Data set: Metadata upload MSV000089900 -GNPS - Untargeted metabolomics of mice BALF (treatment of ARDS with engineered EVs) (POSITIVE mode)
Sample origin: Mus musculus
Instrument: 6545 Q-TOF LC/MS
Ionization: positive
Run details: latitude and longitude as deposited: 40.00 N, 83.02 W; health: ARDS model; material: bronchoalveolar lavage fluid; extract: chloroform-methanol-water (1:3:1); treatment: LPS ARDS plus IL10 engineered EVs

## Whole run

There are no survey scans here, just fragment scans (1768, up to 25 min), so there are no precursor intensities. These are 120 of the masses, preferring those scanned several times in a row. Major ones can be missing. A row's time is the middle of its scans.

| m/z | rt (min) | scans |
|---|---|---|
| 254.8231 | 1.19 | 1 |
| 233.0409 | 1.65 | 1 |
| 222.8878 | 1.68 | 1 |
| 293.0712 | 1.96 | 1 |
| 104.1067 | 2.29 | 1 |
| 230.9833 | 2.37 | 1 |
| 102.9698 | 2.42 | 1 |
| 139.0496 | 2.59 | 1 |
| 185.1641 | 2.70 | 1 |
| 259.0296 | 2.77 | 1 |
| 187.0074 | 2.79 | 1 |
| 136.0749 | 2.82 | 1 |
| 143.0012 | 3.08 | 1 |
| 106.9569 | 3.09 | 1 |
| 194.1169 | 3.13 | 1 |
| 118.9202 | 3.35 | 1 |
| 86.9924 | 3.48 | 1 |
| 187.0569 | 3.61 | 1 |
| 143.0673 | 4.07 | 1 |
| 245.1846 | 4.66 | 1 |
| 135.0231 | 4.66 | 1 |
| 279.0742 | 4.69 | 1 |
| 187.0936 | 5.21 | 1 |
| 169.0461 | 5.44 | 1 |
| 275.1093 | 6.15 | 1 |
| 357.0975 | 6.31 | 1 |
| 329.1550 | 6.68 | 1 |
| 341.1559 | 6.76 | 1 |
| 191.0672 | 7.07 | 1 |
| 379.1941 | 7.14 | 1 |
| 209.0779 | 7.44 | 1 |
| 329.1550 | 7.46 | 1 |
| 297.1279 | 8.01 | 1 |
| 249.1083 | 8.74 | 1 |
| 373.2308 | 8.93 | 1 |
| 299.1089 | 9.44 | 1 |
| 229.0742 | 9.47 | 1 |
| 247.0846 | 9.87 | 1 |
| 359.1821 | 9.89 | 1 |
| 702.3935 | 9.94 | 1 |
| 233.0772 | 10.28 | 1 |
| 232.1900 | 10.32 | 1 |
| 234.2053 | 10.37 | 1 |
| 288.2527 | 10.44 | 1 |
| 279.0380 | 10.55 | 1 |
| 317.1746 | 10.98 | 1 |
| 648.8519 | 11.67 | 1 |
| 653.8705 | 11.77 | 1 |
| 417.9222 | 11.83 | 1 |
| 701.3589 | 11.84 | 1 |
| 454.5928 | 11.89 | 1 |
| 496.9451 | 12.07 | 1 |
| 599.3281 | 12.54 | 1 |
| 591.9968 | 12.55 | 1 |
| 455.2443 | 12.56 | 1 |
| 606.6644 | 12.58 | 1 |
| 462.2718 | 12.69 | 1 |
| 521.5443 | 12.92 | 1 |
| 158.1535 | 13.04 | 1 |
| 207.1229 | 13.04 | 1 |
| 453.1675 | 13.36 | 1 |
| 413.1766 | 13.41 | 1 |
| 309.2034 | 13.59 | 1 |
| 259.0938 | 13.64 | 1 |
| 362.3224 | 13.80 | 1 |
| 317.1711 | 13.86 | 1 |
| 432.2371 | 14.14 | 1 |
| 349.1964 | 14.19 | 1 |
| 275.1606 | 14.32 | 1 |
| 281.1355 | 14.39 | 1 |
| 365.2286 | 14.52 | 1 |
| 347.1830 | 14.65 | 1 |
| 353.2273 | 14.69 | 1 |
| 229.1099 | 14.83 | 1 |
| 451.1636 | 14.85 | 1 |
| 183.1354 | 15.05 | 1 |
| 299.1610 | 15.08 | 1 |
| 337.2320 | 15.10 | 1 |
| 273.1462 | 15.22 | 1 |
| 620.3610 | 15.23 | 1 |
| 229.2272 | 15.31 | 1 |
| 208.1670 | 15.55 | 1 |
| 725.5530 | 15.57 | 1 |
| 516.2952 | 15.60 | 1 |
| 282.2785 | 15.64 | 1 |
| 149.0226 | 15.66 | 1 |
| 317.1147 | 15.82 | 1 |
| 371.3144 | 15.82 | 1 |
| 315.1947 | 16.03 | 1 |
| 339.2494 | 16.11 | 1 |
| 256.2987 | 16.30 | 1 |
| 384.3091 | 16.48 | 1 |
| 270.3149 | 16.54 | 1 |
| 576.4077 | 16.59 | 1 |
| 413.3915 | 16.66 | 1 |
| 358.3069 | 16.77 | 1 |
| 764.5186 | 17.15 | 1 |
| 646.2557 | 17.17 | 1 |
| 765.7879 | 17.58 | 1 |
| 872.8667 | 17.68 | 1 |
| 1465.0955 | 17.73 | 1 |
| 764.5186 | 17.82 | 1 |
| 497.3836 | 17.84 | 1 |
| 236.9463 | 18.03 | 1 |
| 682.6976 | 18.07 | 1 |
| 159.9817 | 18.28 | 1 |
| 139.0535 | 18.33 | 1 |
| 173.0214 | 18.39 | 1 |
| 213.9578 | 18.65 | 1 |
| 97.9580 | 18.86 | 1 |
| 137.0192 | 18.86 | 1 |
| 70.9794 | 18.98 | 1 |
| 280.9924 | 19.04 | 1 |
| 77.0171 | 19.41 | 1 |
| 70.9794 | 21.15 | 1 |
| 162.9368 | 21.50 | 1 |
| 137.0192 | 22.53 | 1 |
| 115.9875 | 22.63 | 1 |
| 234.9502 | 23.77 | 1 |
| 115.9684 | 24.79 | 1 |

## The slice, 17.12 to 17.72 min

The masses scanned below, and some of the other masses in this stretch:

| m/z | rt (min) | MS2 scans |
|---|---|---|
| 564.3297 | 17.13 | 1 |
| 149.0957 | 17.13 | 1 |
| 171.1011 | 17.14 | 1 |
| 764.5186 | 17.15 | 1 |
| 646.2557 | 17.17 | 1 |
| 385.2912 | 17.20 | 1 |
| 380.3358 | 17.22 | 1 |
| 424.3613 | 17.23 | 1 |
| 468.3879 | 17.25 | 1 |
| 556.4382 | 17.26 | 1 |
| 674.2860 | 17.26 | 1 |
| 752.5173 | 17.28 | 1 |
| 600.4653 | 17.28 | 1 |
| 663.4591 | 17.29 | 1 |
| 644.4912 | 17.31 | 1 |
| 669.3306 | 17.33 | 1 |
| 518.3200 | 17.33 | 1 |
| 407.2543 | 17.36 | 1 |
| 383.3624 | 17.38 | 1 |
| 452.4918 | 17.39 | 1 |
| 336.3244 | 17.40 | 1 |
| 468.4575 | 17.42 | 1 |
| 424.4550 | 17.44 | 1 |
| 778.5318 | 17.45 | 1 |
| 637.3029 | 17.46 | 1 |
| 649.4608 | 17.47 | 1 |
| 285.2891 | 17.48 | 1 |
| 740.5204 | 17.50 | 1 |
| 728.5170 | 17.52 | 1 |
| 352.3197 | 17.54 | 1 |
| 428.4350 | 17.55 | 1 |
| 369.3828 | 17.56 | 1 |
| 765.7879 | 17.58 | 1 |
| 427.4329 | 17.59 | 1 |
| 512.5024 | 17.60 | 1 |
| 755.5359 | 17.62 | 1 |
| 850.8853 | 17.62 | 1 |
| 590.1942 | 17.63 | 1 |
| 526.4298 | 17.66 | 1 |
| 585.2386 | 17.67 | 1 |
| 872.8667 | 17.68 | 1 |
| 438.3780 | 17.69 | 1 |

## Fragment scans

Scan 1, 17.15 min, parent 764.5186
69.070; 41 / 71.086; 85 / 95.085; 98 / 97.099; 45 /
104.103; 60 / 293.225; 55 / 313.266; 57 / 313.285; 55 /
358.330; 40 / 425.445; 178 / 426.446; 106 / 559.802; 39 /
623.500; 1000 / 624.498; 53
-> The ion is C43H75NO8P+.
Peaks: 69.070 C5H9+ | 71.086 C5H11+ | 95.085 C7H11+ | 97.099 C7H13+ | 313.285 C23H37+ | 623.500 C41H67O4+

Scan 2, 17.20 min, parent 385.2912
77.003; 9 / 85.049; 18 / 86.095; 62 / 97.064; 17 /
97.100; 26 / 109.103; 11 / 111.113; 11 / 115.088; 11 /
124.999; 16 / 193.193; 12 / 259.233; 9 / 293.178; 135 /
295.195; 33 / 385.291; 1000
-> Unknown.

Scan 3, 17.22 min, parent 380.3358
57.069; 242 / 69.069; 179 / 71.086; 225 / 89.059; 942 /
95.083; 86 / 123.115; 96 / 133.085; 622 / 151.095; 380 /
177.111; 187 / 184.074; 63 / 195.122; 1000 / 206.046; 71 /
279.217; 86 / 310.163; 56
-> Tentatively 3,6,9,12-Tetraoxatetracosan-1-ol, CCCCCCCCCCCCOCCOCCOCCOCCO or a related isomer (C20H42O5, [M+NH4]+).
Peaks: 57.069 C4H9+ | 69.069 C5H9+ | 71.086 C5H11+ | 95.083 C7H11+ | 123.115 C9H15+ | 151.095 C6H15O4+ | 195.122 C8H19O5+ | 279.217 C14H31O5+

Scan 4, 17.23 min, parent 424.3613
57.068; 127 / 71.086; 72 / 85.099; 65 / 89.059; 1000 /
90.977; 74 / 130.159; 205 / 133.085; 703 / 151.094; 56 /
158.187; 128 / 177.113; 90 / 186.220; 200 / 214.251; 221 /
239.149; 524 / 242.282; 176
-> The ion is C22H50NO6+. Class: Organooxygen compounds.
Peaks: 57.068 C4H9+ | 71.086 C5H11+ | 151.094 C6H15O4+ | 186.220 C12H28N+ | 214.251 C14H32N+ | 239.149 C10H23O6+ | 242.282 C16H36N+

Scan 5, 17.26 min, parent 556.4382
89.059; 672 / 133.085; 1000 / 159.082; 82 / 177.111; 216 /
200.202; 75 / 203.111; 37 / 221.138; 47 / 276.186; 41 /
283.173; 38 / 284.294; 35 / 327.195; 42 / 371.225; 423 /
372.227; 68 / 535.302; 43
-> Likely Octaethylene glycol monododecyl ether, CCCCCCCCCCCCOCCOCCOCCOCCOCCOCCOCCOCCO or a close isomer (C28H58O9, [M+NH4]+). Class: Organooxygen compounds.
Peaks: 89.059 C4H9O2+ | 133.085 C6H13O3+ | 177.111 C8H17O4+ | 221.138 C10H21O5+ | 371.225 C16H35O9+

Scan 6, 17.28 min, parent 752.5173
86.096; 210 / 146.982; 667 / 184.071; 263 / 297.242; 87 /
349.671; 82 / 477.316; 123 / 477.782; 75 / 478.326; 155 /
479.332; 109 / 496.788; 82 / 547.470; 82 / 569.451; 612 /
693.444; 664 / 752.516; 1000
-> C40H76NNaO8P+; most likely C40H76NO8P as [M+Na]+. No structure assigned. Class: Glycerophospholipids.
Peaks: 86.096 C5H12N+ | 693.444 C37H67NaO8P+ | 752.516 C40H76NNaO8P+ (precursor)

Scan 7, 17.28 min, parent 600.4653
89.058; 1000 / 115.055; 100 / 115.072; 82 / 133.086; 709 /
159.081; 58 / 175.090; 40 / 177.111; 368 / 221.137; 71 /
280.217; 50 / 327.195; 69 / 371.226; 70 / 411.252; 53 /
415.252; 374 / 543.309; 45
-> Likely Polidocanol, CCCCCCCCCCCCOCCOCCOCCOCCOCCOCCOCCOCCOCCO or a close isomer (C30H62O10, [M+NH4]+). Class: Organooxygen compounds.
Peaks: 89.058 C4H9O2+ | 115.055 C9H7+ | 133.086 C6H13O3+ | 159.081 C11H11O+ | 177.111 C8H17O4+ | 221.137 C10H21O5+ | 371.226 C16H35O9+ | 415.252 C18H39O10+

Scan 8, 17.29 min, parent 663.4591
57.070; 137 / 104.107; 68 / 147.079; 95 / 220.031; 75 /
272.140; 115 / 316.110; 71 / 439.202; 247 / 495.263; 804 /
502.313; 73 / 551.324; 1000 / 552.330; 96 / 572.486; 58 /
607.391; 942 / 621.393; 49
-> [M+H]+ of C42H63O4P, probably Tris(2,4-di-tert-butylphenyl)phosphate, CC(C)(C)c1ccc(OP(=O)(Oc2ccc(C(C)(C)C)cc2C(C)(C)C)Oc2ccc(C(C)(C)C)cc2C(C)(C)C)c(C(C)(C)C)c1. Class: Organic phosphoric acids and derivatives. A better scan would help confirm this.
Peaks: 57.070 C4H9+ (piece *C(C)(C)C) | 147.079 C10H11O+ | 439.202 C26H32O4P+ | 495.263 C30H40O4P+ | 551.324 C34H48O4P+ | 607.391 C38H56O4P+
Chance of each structure for C42H63O4P [M+H]+: Tris(2,4-di-tert-butylphenyl)phosphate, CC(C)(C)c1ccc(OP(=O)(Oc2ccc(C(C)(C)C)cc2C(C)(C)C)Oc2ccc(C(C)(C)C)cc2C(C)(C)C)c(C(C)(C)C)c1: 0.74 | none of these: 0.26

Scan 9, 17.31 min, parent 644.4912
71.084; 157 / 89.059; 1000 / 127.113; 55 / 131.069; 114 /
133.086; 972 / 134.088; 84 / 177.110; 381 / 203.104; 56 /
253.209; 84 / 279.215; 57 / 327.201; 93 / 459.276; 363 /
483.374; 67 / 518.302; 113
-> C32H70NO11+; most likely C32H66O11 as [M+NH4]+. No structure assigned.
Peaks: 71.084 C5H11+ | 89.059 C4H9O2+ | 131.069 C6H11O3+ | 133.086 C6H13O3+ | 177.110 C8H17O4+ | 203.104 C13H15O2+ | 279.215 C14H31O5+ | 327.201 C14H31O8+ | 459.276 C20H43O11+
Chance of each structure for C32H66O11 [M+NH4]+: CCCCCCCCCCCCOCCOCCOCCOCCOCCOCCOCCOCCOCCOCCO: 0.37 | CC(C)CC(C)CC(CC(C)C)OCCOCCOCCOCCOCCOCCOCCOCCOCCOCCO: 0.06 | CCCCCCCCCCC(C)OCCOCCOCCOCCOCCOCCOCCOCCOCCOCCO (in silico): 0.04 | none of these: 0.53

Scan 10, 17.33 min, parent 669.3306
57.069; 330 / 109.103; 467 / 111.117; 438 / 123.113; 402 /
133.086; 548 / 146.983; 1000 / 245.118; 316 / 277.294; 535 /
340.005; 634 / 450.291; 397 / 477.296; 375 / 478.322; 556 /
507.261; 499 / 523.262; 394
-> Not annotated.

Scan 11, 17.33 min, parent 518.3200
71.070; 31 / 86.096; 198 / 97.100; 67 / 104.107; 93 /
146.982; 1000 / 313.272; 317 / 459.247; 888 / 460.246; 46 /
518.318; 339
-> A weak lead: LPC 16:0, C24H50NO7P, [M+Na]+.
Peaks: 86.096 C5H12N+ | 97.100 C7H13+ | 104.107 C5H14NO+ | 313.272 C19H37O3+ | 459.247 C21H41NaO7P+ | 460.246 C20H40NNaO7P+ | 518.318 C24H50NNaO7P+ (precursor)

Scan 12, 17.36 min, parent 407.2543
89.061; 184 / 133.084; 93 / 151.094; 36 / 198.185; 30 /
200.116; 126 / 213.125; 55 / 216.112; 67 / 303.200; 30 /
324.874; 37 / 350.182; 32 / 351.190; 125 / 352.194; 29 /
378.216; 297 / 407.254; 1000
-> Tentative formulas, best first: C22H35N2O5+, score 0.14. Mass differences fit C4H8 to 351.190.

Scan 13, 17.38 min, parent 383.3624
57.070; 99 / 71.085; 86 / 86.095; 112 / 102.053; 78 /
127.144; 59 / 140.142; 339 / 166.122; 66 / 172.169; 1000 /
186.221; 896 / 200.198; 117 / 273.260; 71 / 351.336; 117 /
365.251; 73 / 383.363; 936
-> C23H47N2O2+; most likely C23H46N2O2 as [M+H]+. No structure assigned. A better scan would help confirm this.
Peaks: 57.070 C4H9+ | 71.085 C5H11+ | 86.095 C5H12N+ | 102.053 C4H8NO2+ | 140.142 C9H18N+ | 166.122 C10H16NO+ | 172.169 C10H22NO+ | 186.221 C12H28N+ | 200.198 C12H26NO+ | 351.336 C22H43N2O+ | 383.363 C23H47N2O2+ (precursor)

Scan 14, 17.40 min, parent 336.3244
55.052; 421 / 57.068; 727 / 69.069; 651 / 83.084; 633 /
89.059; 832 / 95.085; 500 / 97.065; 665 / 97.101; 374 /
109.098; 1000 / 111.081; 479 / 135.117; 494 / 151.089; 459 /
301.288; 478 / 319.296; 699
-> The ion is C22H42NO+. A better scan would help confirm this.
Peaks: 55.052 C4H7+ | 57.068 C4H9+ | 69.069 C5H9+ | 83.084 C6H11+ | 95.085 C7H11+ | 97.065 C6H9O+ | 97.101 C7H13+ | 111.081 C7H11O+ | 135.117 C10H15+ | 301.288 C22H37+ | 319.296 C22H39O+

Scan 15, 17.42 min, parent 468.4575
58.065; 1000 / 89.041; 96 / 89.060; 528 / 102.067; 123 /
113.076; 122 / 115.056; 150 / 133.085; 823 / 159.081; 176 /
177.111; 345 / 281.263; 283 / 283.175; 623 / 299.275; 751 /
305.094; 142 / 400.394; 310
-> Mass differences fit C5H8 to 400.394.

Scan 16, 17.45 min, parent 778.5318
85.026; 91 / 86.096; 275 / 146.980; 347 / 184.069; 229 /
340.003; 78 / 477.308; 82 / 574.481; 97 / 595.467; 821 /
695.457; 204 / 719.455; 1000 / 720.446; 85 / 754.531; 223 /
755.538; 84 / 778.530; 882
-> Mass differences fit C3H9N to 719.455.

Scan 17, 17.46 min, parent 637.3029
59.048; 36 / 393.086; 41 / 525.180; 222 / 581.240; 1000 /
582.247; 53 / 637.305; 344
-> Best ion formula, uncertain: C33H51O8P2+. Another ion of the same compound would help confirm this.
Peaks: 393.086 C15H23O8P2+ | 525.180 C25H35O8P2+ | 581.240 C29H43O8P2+ | 637.305 C33H51O8P2+ (precursor)

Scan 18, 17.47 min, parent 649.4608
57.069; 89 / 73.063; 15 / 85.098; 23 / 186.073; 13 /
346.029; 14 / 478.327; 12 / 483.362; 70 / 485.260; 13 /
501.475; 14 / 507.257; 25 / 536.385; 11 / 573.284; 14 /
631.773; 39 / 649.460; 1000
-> C36H66NaO8+; most likely C36H66O8 as [M+Na]+. No structure assigned. Another ion of the same compound would help confirm this.
Peaks: 57.069 C4H9+ | 73.063 C4H9O+ | 649.460 C36H66NaO8+ (precursor)

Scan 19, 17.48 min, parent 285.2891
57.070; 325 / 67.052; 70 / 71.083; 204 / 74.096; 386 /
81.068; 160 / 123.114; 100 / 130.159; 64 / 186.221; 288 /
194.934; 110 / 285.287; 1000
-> C17H37N2O+; most likely C17H36N2O as [M+H]+. No structure assigned.
Peaks: 57.070 C4H9+ | 67.052 C5H7+ | 71.083 C5H11+ | 74.096 C4H12N+ | 81.068 C6H9+ | 130.159 C8H20N+ | 186.221 C12H28N+ | 285.287 C17H37N2O+ (precursor)
Chance of each structure for C17H36N2O [M+H]+: 1-butyl-3-dodecylurea, CCCCCCCCCCCCNC(=O)NCCCC: 0.19 | none of these: 0.81

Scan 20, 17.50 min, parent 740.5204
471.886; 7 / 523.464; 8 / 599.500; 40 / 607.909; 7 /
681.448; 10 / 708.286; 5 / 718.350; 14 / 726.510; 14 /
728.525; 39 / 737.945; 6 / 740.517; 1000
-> PE 36:4, C41H74NO8P, [M+H]+; phosphatidylethanolamine by its class-specific fragments.
Peaks: 599.500 C39H67O4+ | 681.448 C38H66O8P+ | 726.510 C40H73NO8P+ | 740.517 C41H75NO8P+ (precursor)

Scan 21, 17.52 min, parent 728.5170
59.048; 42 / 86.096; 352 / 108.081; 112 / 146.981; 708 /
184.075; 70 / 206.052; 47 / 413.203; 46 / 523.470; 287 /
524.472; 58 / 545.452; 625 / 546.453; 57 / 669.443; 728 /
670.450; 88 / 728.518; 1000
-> C38H76NNaO8P+; most likely C38H76NO8P as [M+Na]+. No structure assigned. Class: Glycerophospholipids.
Peaks: 59.048 C3H7O+ | 86.096 C5H12N+ | 108.081 C7H10N+ | 146.981 C2H5NaO4P+ | 184.075 C12H10NO+ | 206.052 C5H14NNaO4P+ | 413.203 C19H35NaO6P+ | 669.443 C35H67NaO8P+ | 728.518 C38H76NNaO8P+ (precursor)

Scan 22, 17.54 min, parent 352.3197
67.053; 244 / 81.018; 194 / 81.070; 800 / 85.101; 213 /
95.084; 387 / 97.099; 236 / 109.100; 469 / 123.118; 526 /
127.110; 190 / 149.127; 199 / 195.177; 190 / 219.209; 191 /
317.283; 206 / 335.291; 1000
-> C22H42NO2+; most likely C22H38O2 as [M+NH4]+. No structure assigned.
Peaks: 67.053 C5H7+ | 81.070 C6H9+ | 85.101 C6H13+ | 95.084 C7H11+ | 109.100 C8H13+ | 127.110 C8H15O+ | 219.209 C16H27+ | 317.283 C22H37O+ | 335.291 C22H39O2+

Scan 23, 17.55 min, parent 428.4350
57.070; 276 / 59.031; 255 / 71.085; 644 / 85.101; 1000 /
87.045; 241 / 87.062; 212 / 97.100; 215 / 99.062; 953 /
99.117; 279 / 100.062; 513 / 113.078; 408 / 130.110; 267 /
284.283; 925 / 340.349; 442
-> Not annotated.

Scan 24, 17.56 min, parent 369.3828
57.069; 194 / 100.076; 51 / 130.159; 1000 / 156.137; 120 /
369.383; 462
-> C23H49N2O+; most likely C23H48N2O as [M+H]+. No structure assigned. Class: Organic carbonic acids and derivatives.
Peaks: 57.069 C4H9+ | 100.076 C5H10NO+ | 130.159 C8H20N+ | 156.137 C9H18NO+ | 369.383 C23H49N2O+ (precursor)
Chance of each structure for C23H48N2O [M+H]+: CCCCCCCCCCCCCCNC(=O)N(CCCC)CCCC (in silico): 0.14 | none of these: 0.86

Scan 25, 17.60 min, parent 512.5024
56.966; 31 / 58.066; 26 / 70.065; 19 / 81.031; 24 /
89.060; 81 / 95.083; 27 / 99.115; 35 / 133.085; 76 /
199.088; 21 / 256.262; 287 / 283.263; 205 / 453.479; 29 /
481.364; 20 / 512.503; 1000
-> Best ion formula, uncertain: C32H66NO3+. A better scan would help confirm this.
Peaks: 58.066 C3H8N+ | 70.065 C4H8N+ | 99.115 C7H15+ | 256.262 C16H34NO+ | 283.263 C18H35O2+ | 512.503 C32H66NO3+ (precursor)

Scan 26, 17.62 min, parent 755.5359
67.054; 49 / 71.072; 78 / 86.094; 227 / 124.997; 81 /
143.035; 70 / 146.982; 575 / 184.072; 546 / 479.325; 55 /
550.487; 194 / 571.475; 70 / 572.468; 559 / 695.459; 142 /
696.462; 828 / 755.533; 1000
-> Mass differences fit C3H9N to 696.462.

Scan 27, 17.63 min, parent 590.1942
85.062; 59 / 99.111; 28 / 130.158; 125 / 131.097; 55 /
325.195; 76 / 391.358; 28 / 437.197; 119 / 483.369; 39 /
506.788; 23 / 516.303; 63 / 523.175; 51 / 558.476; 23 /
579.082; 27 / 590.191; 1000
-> Unknown.

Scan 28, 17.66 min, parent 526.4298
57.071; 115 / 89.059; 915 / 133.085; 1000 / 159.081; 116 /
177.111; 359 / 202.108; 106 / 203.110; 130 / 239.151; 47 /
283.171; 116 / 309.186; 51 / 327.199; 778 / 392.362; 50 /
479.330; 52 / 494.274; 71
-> C27H60NO8+; most likely C27H56O8 as [M+NH4]+. No structure assigned.
Peaks: 57.071 C4H9+ | 159.081 C11H11O+ | 202.108 C9H16NO4+ | 283.171 C12H27O7+ | 327.199 C14H31O8+
Chance of each structure for C27H56O8 [M+NH4]+: CCCCCCCCCCCCCOCCOCCOCCOCCOCCOCCOCCO: 0.19 | CCCCCCCCCCCC(C)OCCOCCOCCOCCOCCOCCOCCO (in silico): 0.10 | none of these: 0.71

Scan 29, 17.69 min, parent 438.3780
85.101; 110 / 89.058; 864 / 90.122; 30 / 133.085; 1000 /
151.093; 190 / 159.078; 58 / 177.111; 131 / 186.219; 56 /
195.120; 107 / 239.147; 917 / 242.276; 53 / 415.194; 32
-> C23H52NO6+; most likely C23H48O6 as [M+NH4]+. No structure assigned.
Peaks: 85.101 C6H13+ | 186.219 C12H28N+ | 195.120 C8H19O5+ | 239.147 C10H23O6+
Chance of each structure for C23H48O6 [M+NH4]+: 2-[2-[2-[2-(2-tridecoxyethoxy)ethoxy]ethoxy]ethoxy]ethanol, CCCCCCCCCCCCCOCCOCCOCCOCCOCCO: 0.15 | CCCCCCCCCCCC(C)OCCOCCOCCOCCOCCO (in silico): 0.05 | none of these: 0.80

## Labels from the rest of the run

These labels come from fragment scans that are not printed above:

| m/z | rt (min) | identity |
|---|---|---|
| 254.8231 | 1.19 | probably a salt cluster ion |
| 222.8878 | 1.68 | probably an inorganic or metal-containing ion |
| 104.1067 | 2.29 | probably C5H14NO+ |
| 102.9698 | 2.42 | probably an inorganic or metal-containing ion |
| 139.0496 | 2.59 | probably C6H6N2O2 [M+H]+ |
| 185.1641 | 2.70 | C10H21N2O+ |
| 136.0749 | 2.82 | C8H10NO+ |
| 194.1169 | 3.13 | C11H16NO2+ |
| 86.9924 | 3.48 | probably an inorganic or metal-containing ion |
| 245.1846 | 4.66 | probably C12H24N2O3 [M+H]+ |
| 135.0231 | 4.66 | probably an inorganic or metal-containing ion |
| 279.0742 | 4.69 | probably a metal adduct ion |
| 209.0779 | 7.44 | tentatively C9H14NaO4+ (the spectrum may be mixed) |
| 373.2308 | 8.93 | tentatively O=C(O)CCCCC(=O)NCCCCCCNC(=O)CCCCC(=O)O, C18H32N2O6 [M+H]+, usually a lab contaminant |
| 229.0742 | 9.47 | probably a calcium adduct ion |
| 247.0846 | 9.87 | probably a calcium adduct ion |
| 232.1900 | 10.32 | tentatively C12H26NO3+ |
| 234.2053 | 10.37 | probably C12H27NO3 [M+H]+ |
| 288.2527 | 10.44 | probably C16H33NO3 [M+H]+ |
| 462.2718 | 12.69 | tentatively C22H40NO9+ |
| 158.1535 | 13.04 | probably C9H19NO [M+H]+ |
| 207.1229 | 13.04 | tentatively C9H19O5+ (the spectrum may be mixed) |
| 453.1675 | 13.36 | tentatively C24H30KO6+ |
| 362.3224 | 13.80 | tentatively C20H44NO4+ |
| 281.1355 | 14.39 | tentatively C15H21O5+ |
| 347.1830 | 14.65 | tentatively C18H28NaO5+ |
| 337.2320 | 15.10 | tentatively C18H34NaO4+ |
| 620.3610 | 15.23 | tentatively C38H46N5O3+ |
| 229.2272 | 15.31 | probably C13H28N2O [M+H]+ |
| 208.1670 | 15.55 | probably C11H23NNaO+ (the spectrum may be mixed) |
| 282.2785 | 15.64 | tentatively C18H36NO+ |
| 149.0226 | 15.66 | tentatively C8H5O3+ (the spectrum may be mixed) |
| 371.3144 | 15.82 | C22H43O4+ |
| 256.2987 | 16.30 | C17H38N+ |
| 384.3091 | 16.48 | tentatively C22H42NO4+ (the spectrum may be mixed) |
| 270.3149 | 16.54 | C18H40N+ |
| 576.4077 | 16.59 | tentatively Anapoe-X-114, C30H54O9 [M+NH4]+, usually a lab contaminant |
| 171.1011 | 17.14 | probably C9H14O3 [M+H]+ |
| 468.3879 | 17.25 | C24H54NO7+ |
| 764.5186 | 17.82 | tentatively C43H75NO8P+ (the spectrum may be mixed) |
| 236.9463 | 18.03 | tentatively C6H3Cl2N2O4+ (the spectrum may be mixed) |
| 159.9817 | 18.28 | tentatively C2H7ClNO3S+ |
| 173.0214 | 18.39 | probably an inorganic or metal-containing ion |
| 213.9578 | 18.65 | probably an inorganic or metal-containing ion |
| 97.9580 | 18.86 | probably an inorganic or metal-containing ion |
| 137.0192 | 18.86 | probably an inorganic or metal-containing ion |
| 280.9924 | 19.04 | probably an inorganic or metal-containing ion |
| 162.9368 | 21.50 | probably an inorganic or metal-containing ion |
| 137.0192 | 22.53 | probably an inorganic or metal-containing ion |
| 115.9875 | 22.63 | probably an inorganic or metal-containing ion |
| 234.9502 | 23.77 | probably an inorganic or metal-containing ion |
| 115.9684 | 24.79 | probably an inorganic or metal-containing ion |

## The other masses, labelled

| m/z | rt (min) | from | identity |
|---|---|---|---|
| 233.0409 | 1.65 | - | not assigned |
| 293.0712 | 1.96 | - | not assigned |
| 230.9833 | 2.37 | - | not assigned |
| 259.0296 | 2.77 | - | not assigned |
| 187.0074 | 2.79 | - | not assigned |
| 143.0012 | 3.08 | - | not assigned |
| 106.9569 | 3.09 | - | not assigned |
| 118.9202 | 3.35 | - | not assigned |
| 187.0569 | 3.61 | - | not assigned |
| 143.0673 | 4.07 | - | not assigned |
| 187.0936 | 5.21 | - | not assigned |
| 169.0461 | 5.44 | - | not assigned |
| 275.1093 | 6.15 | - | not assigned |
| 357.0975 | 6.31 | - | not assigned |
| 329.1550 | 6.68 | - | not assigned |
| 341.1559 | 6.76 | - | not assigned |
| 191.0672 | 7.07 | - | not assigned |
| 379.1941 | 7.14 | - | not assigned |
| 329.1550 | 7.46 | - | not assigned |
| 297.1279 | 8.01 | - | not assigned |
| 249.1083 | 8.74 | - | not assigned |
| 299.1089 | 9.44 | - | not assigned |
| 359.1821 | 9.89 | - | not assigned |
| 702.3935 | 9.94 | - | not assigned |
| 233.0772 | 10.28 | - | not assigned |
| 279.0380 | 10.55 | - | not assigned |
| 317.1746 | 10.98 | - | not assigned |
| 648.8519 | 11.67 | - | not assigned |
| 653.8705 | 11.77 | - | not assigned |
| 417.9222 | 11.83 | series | likely an ethoxylated polymer, in a series with steps of C2H4O |
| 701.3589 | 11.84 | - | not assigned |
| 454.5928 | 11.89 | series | likely an ethoxylated polymer, in a series with steps of C2H4O |
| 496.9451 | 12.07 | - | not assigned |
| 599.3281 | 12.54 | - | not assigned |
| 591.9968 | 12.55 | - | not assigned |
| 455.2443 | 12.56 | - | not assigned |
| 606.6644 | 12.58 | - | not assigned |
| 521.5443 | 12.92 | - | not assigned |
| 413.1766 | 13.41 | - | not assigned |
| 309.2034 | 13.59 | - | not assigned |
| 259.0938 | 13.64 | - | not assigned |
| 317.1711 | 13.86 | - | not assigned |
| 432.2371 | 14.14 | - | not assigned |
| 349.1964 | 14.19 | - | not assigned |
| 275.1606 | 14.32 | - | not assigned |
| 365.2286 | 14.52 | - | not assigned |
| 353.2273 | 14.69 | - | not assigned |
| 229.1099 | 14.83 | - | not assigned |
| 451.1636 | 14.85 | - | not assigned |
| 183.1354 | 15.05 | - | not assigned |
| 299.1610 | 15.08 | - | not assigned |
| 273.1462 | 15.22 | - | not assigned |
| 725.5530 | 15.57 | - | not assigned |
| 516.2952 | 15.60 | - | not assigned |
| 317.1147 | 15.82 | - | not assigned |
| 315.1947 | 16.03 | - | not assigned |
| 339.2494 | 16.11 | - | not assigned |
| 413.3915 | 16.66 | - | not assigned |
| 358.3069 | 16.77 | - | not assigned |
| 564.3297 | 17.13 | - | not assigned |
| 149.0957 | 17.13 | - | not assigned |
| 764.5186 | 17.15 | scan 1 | C43H75NO8P+ |
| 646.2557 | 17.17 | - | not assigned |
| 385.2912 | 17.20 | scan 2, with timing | probably [M+Na]+ of the molecule that gives 380.3358 (tentatively 3,6,9,12-Tetraoxatetracosan-1-ol or an isomer), usually a lab contaminant |
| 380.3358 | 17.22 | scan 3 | tentatively 3,6,9,12-Tetraoxatetracosan-1-ol or an isomer, C20H42O5 [M+NH4]+, usually a lab contaminant |
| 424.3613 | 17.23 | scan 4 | C22H50NO6+ |
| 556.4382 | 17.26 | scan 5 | likely Octaethylene glycol monododecyl ether or an isomer, C28H58O9 [M+NH4]+, usually a lab contaminant |
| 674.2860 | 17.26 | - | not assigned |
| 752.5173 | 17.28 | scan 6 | probably C40H76NO8P [M+Na]+ |
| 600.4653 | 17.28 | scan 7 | likely Polidocanol or an isomer, C30H62O10 [M+NH4]+, usually a lab contaminant |
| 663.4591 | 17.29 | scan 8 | likely Tris(2,4-di-tert-butylphenyl)phosphate, C42H63O4P [M+H]+, usually a lab contaminant |
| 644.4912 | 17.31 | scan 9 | probably C32H66O11 [M+NH4]+ |
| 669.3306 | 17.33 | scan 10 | not assigned |
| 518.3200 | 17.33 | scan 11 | tentatively LPC 16:0, C24H50NO7P [M+Na]+ |
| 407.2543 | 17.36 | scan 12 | not assigned |
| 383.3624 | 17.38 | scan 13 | probably C23H46N2O2 [M+H]+ |
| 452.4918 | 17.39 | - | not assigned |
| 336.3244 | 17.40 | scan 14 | probably C22H42NO+ |
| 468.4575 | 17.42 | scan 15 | not assigned |
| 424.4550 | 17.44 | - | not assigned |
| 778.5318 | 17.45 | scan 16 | not assigned |
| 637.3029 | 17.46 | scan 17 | tentatively C33H51O8P2+ |
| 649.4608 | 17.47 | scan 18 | probably C36H66O8 [M+Na]+ |
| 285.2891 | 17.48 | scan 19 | probably C17H36N2O [M+H]+ |
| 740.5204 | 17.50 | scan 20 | PE 36:4, C41H74NO8P [M+H]+ |
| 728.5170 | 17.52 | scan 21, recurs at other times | probably C38H76NO8P [M+Na]+ (perhaps background, or a peak's tail) |
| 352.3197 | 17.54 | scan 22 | probably C22H38O2 [M+NH4]+ |
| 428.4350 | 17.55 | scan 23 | not assigned |
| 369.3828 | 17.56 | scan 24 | probably C23H48N2O [M+H]+ |
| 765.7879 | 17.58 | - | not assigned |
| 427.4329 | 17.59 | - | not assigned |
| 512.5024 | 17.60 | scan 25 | tentatively C32H66NO3+ |
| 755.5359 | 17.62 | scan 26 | not assigned |
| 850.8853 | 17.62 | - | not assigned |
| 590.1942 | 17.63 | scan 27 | not assigned |
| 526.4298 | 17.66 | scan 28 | probably C27H56O8 [M+NH4]+ |
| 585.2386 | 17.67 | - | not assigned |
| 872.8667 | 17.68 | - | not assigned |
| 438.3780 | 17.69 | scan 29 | probably C23H48O6 [M+NH4]+ |
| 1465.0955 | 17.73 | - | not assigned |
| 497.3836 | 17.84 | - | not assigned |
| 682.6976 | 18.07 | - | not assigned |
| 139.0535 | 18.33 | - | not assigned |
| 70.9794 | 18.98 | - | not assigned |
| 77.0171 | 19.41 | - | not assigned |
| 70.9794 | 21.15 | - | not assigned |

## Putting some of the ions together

- At 17.22 min, 2 masses probably come from one molecule, tentatively 3,6,9,12-Tetraoxatetracosan-1-ol or an isomer (C20H42O5), usually a lab contaminant: 380.3358 [M+NH4]+ and 385.2912 [M+Na]+.